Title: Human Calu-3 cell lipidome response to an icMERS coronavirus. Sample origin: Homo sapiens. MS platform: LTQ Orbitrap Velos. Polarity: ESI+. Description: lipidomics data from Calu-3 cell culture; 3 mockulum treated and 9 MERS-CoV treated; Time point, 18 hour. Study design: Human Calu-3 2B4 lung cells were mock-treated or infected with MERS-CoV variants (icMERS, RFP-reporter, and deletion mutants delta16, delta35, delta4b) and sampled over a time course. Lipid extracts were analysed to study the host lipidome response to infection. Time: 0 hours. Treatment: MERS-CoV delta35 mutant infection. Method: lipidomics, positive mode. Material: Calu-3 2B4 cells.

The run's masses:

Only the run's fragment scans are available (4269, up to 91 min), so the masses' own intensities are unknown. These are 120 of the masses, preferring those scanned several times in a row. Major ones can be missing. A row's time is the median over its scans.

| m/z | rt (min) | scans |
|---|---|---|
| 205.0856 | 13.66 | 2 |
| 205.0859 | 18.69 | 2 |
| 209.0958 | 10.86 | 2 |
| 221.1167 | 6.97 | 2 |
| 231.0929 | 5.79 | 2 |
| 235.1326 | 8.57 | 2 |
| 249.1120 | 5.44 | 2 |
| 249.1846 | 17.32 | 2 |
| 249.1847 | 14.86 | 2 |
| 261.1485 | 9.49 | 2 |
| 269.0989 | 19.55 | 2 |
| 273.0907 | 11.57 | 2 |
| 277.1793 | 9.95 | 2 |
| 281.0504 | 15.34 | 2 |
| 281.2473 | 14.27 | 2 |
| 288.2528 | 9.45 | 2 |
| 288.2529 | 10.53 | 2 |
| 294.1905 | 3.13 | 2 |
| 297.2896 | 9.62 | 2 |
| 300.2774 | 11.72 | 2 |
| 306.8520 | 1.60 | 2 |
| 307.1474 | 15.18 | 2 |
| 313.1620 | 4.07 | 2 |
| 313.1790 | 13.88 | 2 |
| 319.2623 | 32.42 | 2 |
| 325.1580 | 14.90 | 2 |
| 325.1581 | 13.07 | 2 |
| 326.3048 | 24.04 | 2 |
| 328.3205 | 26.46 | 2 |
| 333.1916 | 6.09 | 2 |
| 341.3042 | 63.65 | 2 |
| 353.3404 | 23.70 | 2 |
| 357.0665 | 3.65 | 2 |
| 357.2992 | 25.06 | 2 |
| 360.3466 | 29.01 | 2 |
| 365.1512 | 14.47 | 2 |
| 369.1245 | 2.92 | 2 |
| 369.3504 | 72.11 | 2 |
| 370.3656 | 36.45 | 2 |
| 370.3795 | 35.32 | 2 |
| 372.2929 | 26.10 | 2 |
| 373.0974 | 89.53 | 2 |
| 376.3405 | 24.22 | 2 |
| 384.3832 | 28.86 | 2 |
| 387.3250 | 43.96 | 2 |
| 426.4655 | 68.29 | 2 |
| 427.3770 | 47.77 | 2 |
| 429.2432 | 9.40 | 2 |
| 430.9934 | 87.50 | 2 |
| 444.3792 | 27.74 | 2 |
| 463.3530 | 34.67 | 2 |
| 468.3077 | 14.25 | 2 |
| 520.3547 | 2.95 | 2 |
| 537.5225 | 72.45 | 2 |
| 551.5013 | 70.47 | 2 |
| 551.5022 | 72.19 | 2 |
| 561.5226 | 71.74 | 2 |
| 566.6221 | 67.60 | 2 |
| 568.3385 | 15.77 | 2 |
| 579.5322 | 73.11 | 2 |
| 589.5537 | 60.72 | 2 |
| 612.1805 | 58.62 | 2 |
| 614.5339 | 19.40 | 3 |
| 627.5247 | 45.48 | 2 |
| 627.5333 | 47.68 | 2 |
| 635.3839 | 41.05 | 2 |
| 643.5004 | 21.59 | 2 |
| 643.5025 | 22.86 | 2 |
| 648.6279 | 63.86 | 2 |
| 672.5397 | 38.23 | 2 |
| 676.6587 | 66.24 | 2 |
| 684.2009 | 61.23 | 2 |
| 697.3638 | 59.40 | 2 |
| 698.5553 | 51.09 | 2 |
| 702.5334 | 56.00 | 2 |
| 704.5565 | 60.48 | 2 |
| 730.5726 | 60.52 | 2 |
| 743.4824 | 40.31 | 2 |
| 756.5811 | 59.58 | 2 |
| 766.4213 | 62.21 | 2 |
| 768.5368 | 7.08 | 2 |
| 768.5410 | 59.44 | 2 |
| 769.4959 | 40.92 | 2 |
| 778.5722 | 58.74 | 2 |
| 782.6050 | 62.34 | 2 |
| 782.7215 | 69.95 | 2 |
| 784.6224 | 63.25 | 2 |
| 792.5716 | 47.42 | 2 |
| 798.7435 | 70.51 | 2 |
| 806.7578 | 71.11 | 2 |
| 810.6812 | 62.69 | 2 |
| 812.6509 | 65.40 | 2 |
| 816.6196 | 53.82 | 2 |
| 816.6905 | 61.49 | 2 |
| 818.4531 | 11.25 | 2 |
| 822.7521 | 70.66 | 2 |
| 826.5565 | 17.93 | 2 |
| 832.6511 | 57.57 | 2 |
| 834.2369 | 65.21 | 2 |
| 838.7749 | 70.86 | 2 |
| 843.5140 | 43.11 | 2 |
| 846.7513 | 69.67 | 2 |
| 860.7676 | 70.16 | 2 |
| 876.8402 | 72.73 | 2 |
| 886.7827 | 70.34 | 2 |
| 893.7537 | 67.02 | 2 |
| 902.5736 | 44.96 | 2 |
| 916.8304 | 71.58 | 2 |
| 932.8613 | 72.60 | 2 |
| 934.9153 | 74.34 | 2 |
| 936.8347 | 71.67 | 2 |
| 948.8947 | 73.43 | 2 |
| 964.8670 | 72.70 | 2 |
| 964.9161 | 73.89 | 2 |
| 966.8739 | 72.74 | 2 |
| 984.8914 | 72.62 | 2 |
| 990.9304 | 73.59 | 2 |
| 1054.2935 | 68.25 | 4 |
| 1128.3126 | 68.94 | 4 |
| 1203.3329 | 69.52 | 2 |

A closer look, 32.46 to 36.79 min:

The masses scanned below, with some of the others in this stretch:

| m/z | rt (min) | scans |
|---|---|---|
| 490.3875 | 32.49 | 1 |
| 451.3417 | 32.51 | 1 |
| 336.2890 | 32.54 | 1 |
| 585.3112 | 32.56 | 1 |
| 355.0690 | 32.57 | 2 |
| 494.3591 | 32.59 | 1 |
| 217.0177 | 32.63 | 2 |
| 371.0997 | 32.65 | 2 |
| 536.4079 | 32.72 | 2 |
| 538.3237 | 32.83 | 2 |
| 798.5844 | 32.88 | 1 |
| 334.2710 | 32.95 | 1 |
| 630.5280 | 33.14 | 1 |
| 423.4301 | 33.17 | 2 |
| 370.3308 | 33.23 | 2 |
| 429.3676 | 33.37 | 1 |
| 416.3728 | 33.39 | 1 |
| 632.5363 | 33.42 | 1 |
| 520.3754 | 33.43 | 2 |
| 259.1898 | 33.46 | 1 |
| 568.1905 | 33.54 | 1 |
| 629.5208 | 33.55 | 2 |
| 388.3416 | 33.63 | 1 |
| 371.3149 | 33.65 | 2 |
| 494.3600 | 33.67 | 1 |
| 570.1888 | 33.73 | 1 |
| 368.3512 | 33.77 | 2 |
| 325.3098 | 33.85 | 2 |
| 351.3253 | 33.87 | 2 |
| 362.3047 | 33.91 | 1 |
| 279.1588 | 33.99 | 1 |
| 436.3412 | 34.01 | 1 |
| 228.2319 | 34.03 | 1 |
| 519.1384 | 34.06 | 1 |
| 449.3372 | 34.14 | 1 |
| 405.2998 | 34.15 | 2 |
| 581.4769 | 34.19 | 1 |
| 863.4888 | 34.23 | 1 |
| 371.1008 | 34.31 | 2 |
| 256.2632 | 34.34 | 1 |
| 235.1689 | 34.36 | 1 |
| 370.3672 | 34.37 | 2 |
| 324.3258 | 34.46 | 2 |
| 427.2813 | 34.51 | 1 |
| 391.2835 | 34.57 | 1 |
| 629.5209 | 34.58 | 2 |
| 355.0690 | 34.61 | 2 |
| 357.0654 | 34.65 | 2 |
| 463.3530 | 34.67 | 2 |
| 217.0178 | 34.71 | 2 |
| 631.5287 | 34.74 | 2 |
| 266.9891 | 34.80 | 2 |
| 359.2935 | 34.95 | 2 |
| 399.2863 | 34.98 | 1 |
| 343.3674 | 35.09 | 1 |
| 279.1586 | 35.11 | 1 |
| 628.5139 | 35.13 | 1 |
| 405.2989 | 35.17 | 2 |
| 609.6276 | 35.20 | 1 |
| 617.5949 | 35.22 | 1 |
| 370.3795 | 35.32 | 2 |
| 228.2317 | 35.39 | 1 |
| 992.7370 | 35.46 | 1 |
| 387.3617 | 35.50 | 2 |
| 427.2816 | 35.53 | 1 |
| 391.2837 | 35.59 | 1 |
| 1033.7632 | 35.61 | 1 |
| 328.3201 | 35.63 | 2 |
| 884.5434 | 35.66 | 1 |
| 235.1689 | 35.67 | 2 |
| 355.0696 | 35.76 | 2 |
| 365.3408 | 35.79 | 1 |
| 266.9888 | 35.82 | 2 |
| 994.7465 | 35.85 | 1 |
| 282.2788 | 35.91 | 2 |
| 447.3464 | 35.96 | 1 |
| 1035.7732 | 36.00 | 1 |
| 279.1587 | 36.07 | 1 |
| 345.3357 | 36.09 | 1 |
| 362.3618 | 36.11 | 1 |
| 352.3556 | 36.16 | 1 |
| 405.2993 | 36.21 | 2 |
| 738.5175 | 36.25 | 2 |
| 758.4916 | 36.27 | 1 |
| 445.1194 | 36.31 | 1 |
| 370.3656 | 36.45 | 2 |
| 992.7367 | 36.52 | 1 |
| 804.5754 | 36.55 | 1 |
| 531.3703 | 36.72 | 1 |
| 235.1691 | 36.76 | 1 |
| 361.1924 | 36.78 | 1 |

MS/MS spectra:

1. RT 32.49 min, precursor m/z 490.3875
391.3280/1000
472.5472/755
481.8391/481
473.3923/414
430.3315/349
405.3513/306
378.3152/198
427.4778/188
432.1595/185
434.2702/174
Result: Best ion formula, uncertain: C30H52NO4+. Some main peaks are unassigned, so the spectrum may be mixed.

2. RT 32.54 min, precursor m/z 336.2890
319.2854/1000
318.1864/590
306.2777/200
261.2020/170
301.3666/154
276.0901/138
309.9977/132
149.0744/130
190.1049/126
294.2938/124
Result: Ion formula C21H38NO2+; adduct and structure open.

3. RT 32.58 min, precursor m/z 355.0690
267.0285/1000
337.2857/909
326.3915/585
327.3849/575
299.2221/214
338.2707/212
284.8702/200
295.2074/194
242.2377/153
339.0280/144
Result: Likely siloxane background ion. A better scan would help confirm this. Confidence 0.93.

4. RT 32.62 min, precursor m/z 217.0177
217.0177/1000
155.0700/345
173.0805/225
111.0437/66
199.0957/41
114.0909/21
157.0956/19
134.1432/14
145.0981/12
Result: By mass alone: 111.0437 C6H7O2+.

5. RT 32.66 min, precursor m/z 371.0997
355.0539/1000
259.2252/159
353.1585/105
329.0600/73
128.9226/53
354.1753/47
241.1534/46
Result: Likely siloxane background ion. A better scan would help confirm this. Confidence 0.93.

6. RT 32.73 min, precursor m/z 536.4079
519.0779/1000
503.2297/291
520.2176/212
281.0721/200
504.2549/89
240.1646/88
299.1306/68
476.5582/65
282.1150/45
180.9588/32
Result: Ion formula C28H59NO6P+; adduct and structure open. A better scan would help confirm this.

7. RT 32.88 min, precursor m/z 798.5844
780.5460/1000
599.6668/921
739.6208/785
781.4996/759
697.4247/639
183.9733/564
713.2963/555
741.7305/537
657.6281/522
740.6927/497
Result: Best ion formula, uncertain: C48H80NO8+. This ion alone may not settle the call. Some main peaks are unassigned, so the spectrum may be mixed.

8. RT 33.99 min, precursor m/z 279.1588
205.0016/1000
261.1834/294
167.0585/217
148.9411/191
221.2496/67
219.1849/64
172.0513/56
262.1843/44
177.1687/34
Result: Ion formula C16H23O4+; adduct and structure open. A better scan would help confirm this. Some main peaks are unassigned, so the spectrum may be mixed.

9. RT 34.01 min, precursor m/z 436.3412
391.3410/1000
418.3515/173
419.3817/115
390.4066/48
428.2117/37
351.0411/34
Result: Best ion formula, uncertain: C26H46NO4+. A better scan would help confirm this.

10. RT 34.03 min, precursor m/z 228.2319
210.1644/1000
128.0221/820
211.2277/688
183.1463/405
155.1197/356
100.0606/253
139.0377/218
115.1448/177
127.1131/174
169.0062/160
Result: Best ion formula, uncertain: C14H30NO+. A better scan would help confirm this.

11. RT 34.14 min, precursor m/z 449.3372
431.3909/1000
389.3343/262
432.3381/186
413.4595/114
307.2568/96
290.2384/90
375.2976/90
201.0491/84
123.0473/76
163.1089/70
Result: Best ion formula, uncertain: C26H45N2O4+. A better scan would help confirm this.

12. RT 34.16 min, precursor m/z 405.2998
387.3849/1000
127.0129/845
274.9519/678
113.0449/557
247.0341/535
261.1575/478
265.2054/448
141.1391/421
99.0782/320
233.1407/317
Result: Best ion formula, uncertain: C25H41O4+. A better scan would help confirm this. Some main peaks are unassigned, so the spectrum may be mixed.

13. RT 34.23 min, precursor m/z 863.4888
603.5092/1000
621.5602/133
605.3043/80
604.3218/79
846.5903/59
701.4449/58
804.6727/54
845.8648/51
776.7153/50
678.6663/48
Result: Best ion formula, uncertain: C48H72NaO12+. A better scan would help confirm this. Confidence 0.73.
Peak formulas, by exact mass: 603.5092 = C40H68NaO2+

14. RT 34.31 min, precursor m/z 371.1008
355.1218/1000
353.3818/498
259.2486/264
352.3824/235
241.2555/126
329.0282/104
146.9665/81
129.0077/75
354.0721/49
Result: Likely siloxane background ion. A better scan would help confirm this. Confidence 0.93.

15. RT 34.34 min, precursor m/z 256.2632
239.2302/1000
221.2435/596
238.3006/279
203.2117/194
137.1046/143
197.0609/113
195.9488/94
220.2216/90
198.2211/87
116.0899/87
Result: Best ion formula, uncertain: C16H34NO+. A better scan would help confirm this.

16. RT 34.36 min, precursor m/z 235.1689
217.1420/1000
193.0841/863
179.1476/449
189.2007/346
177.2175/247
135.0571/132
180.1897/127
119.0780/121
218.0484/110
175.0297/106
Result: Best ion formula, uncertain: C15H23O2+. A better scan would help confirm this. Some main peaks are unassigned, so the spectrum may be mixed.

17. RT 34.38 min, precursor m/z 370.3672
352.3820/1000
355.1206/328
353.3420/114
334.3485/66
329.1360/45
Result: Best ion formula, uncertain: C23H48NO2+. Some main peaks are unassigned, so the spectrum may be mixed.

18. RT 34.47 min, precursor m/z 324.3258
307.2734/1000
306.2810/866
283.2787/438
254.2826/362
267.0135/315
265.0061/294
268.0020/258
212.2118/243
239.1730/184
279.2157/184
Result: Best ion formula, uncertain: C21H42NO+. A better scan would help confirm this.

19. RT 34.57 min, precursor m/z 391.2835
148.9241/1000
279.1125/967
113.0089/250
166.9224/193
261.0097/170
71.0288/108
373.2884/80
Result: Best ion formula, uncertain: C24H39O4+. A better scan would help confirm this. Some main peaks are unassigned, so the spectrum may be mixed.

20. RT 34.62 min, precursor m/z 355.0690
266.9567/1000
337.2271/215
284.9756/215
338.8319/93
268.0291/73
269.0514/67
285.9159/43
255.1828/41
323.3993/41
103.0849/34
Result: Likely siloxane background ion. A better scan would help confirm this. Confidence 0.93.

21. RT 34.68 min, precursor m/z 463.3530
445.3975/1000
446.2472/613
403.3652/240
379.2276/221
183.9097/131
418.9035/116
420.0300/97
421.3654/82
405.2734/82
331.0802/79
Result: Best ion formula, uncertain: C27H47N2O4+. A better scan would help confirm this.

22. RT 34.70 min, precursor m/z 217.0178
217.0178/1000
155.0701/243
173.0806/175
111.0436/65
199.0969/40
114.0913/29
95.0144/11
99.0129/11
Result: By mass alone: 111.0436 C6H7O2+.

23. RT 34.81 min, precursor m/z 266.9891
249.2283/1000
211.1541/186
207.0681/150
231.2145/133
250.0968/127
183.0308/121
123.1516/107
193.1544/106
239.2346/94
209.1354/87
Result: Likely inorganic or metal-containing ion. A better scan would help confirm this. Confidence 0.78.

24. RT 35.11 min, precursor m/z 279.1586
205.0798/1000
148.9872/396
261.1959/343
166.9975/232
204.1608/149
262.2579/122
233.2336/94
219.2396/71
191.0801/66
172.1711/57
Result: Ion formula C16H23O4+; adduct and structure open. A better scan would help confirm this. Some main peaks are unassigned, so the spectrum may be mixed.

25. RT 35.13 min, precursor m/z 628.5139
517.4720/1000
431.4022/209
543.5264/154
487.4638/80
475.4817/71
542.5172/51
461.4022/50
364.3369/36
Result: Likely inorganic or metal-containing ion. A better scan would help confirm this. Confidence 0.76.

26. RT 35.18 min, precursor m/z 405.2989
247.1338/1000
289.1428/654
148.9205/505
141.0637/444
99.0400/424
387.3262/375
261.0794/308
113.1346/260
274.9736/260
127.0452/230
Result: Best ion formula, uncertain: C25H41O4+. A better scan would help confirm this. Some main peaks are unassigned, so the spectrum may be mixed.

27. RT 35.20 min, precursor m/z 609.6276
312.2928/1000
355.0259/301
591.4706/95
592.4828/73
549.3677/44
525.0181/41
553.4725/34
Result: Likely siloxane background ion. A better scan would help confirm this. Confidence 0.93.

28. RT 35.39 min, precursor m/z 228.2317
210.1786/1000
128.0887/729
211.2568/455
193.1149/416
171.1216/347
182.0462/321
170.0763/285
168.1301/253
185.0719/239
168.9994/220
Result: Best ion formula, uncertain: C14H30NO+.

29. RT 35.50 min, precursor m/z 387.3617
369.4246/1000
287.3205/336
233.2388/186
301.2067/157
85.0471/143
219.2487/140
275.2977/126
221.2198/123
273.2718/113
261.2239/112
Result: Ion formula C27H47O+; adduct and structure open. A better scan would help confirm this. Some main peaks are unassigned, so the spectrum may be mixed.

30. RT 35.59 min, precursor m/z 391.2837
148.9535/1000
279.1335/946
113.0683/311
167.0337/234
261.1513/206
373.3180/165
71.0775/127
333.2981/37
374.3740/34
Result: Best ion formula, uncertain: C24H39O4+. A better scan would help confirm this. Some main peaks are unassigned, so the spectrum may be mixed.

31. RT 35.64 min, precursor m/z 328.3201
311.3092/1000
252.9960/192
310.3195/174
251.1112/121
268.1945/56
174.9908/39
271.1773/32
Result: Best ion formula, uncertain: C20H42NO2+. Some main peaks are unassigned, so the spectrum may be mixed.

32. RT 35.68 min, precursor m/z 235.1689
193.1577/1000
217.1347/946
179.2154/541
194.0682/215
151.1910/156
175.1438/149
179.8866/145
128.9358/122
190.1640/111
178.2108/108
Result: Best ion formula, uncertain: C15H23O2+.

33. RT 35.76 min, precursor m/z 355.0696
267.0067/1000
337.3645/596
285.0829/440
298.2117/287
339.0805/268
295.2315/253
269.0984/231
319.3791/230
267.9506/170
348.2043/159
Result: Likely siloxane background ion. A better scan would help confirm this. Confidence 0.93.

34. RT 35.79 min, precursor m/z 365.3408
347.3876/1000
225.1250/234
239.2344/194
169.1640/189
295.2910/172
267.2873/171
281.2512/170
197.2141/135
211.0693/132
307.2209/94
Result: Ion formula C24H45O2+; adduct and structure open. A better scan would help confirm this. Some main peaks are unassigned, so the spectrum may be mixed.

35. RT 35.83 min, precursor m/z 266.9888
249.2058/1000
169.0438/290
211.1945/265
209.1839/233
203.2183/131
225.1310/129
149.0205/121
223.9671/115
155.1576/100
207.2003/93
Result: Likely inorganic or metal-containing ion. A better scan would help confirm this. Confidence 0.78.

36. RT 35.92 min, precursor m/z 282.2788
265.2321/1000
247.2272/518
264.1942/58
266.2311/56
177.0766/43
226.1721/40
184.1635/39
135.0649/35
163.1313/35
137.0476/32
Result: Ion formula C18H36NO+; adduct and structure open. A better scan would help confirm this. Some main peaks are unassigned, so the spectrum may be mixed.

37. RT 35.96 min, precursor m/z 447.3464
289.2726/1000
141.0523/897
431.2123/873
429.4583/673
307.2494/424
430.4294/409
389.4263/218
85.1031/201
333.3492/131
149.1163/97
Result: Best ion formula, uncertain: C28H47O4+. Some main peaks are unassigned, so the spectrum may be mixed.

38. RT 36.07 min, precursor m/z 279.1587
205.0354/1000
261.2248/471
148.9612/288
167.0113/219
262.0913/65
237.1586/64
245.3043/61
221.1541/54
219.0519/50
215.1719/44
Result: Ion formula C16H23O4+; adduct and structure open. A better scan would help confirm this. Some main peaks are unassigned, so the spectrum may be mixed.

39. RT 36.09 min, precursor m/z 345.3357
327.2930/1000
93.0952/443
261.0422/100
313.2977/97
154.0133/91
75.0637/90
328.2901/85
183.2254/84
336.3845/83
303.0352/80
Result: Best ion formula, uncertain: C21H45O3+. A better scan would help confirm this. Some main peaks are unassigned, so the spectrum may be mixed.

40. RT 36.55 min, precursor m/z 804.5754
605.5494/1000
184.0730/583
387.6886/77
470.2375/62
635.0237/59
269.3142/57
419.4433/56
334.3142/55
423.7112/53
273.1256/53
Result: Likely formula C43H82NO10P ([M+H]+, ion C43H83NO10P+). A better scan would help confirm this. Confidence 0.89.
Peak formulas, by exact mass: 184.0730 = C5H15NO4P+; 273.1256 = C13H22O4P+; 605.5494 = C39H73O4+ (C4H10NO6P lost)

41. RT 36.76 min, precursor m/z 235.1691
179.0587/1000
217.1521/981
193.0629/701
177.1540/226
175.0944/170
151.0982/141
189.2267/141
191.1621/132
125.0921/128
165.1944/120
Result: Best ion formula, uncertain: C15H23O2+. A better scan would help confirm this. Some main peaks are unassigned, so the spectrum may be mixed.

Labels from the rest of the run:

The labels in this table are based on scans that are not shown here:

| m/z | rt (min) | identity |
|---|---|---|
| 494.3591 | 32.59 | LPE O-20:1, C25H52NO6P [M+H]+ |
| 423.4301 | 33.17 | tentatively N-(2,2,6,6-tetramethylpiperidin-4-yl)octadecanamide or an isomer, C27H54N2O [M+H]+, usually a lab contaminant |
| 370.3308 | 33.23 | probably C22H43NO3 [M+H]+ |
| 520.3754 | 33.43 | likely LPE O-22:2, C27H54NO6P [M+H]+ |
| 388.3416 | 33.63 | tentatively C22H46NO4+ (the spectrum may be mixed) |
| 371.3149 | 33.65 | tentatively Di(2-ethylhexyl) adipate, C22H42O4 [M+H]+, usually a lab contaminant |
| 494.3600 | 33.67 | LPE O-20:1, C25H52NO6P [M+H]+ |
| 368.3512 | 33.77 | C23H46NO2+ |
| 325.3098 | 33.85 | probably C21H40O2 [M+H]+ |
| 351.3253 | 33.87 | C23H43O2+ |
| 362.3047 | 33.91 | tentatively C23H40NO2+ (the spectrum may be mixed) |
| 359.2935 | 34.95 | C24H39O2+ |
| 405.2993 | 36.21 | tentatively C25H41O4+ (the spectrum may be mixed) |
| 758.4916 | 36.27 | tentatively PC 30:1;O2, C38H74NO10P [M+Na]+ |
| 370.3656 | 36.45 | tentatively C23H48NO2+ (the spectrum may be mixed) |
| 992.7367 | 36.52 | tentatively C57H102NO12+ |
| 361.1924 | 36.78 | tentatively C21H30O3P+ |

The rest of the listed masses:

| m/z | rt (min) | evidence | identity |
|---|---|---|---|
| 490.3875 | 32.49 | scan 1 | tentatively C30H52NO4+ (the spectrum may be mixed) |
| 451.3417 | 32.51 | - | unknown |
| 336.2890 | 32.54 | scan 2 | probably C21H38NO2+ |
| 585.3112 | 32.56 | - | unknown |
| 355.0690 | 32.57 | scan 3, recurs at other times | probably a siloxane background ion (perhaps background, or a peak's tail) |
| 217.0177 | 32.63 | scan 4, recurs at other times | unknown (perhaps background, or a peak's tail) |
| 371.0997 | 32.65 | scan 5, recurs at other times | probably a siloxane background ion (perhaps background, or a peak's tail) |
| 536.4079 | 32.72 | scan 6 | probably C28H59NO6P+ |
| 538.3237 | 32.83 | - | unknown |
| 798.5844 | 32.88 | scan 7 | tentatively C48H80NO8+ (the spectrum may be mixed) |
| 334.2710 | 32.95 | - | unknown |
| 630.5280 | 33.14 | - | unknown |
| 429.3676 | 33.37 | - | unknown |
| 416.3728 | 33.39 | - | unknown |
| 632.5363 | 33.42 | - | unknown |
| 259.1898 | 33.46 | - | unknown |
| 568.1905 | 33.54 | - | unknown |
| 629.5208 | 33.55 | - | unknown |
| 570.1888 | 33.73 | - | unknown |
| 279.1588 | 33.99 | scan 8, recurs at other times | probably C16H23O4+ (the spectrum may be mixed) (perhaps background, or a peak's tail) |
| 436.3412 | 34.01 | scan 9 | tentatively C26H46NO4+ |
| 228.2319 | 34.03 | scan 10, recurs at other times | tentatively C14H30NO+ (perhaps background, or a peak's tail) |
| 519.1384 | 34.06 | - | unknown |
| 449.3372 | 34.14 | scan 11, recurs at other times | tentatively C26H45N2O4+ (perhaps background, or a peak's tail) |
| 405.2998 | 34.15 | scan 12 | tentatively C25H41O4+ (the spectrum may be mixed) |
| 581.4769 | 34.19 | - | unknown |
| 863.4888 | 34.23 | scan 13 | tentatively C48H72NaO12+ |
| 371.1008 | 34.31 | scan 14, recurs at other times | probably a siloxane background ion (perhaps background, or a peak's tail) |
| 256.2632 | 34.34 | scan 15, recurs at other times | tentatively C16H34NO+ (perhaps background, or a peak's tail) |
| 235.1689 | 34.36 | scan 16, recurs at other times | tentatively C15H23O2+ (the spectrum may be mixed) (perhaps background, or a peak's tail) |
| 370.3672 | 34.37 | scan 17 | tentatively C23H48NO2+ (the spectrum may be mixed) |
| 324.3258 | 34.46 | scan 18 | tentatively C21H42NO+ |
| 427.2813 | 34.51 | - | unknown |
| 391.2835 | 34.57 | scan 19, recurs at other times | tentatively C24H39O4+ (the spectrum may be mixed) (perhaps background, or a peak's tail) |
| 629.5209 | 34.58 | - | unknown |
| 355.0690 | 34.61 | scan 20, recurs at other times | probably a siloxane background ion (perhaps background, or a peak's tail) |
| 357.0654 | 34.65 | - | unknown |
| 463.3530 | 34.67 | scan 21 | tentatively C27H47N2O4+ |
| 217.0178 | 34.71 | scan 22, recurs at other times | unknown (perhaps background, or a peak's tail) |
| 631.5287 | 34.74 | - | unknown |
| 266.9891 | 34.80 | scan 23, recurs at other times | probably an inorganic or metal-containing ion (perhaps background, or a peak's tail) |
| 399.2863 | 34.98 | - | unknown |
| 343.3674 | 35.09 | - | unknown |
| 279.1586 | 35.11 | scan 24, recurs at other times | probably C16H23O4+ (the spectrum may be mixed) (perhaps background, or a peak's tail) |
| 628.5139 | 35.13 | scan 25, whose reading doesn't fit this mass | unknown |
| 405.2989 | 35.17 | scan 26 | tentatively C25H41O4+ (the spectrum may be mixed) |
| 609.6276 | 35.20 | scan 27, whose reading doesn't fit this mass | unknown |
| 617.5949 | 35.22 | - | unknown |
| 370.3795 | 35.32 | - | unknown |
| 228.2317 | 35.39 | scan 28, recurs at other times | tentatively C14H30NO+ (perhaps background, or a peak's tail) |
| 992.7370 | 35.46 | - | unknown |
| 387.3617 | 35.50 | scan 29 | probably C27H47O+ (the spectrum may be mixed) |
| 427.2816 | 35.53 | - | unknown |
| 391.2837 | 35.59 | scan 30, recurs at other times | tentatively C24H39O4+ (the spectrum may be mixed) (perhaps background, or a peak's tail) |
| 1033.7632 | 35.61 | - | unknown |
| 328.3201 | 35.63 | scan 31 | tentatively C20H42NO2+ (the spectrum may be mixed) |
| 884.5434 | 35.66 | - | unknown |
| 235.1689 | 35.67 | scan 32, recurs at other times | tentatively C15H23O2+ (perhaps background, or a peak's tail) |
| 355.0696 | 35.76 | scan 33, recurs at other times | probably a siloxane background ion (perhaps background, or a peak's tail) |
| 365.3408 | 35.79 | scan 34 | probably C24H45O2+ (the spectrum may be mixed) |
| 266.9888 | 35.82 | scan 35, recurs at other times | probably an inorganic or metal-containing ion (perhaps background, or a peak's tail) |
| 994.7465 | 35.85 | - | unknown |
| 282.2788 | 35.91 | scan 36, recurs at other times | probably C18H36NO+ (the spectrum may be mixed) (perhaps background, or a peak's tail) |
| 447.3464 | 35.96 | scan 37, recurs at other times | tentatively C28H47O4+ (the spectrum may be mixed) (perhaps background, or a peak's tail) |
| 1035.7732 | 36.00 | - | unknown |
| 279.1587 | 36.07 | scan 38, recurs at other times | probably C16H23O4+ (the spectrum may be mixed) (perhaps background, or a peak's tail) |
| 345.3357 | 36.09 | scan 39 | tentatively C21H45O3+ (the spectrum may be mixed) |
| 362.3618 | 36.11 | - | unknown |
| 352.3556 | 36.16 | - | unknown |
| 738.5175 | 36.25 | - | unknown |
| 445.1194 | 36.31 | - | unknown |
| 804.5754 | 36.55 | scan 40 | probably C43H82NO10P [M+H]+ |
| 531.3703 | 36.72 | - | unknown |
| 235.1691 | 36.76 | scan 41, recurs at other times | tentatively C15H23O2+ (the spectrum may be mixed) (perhaps background, or a peak's tail) |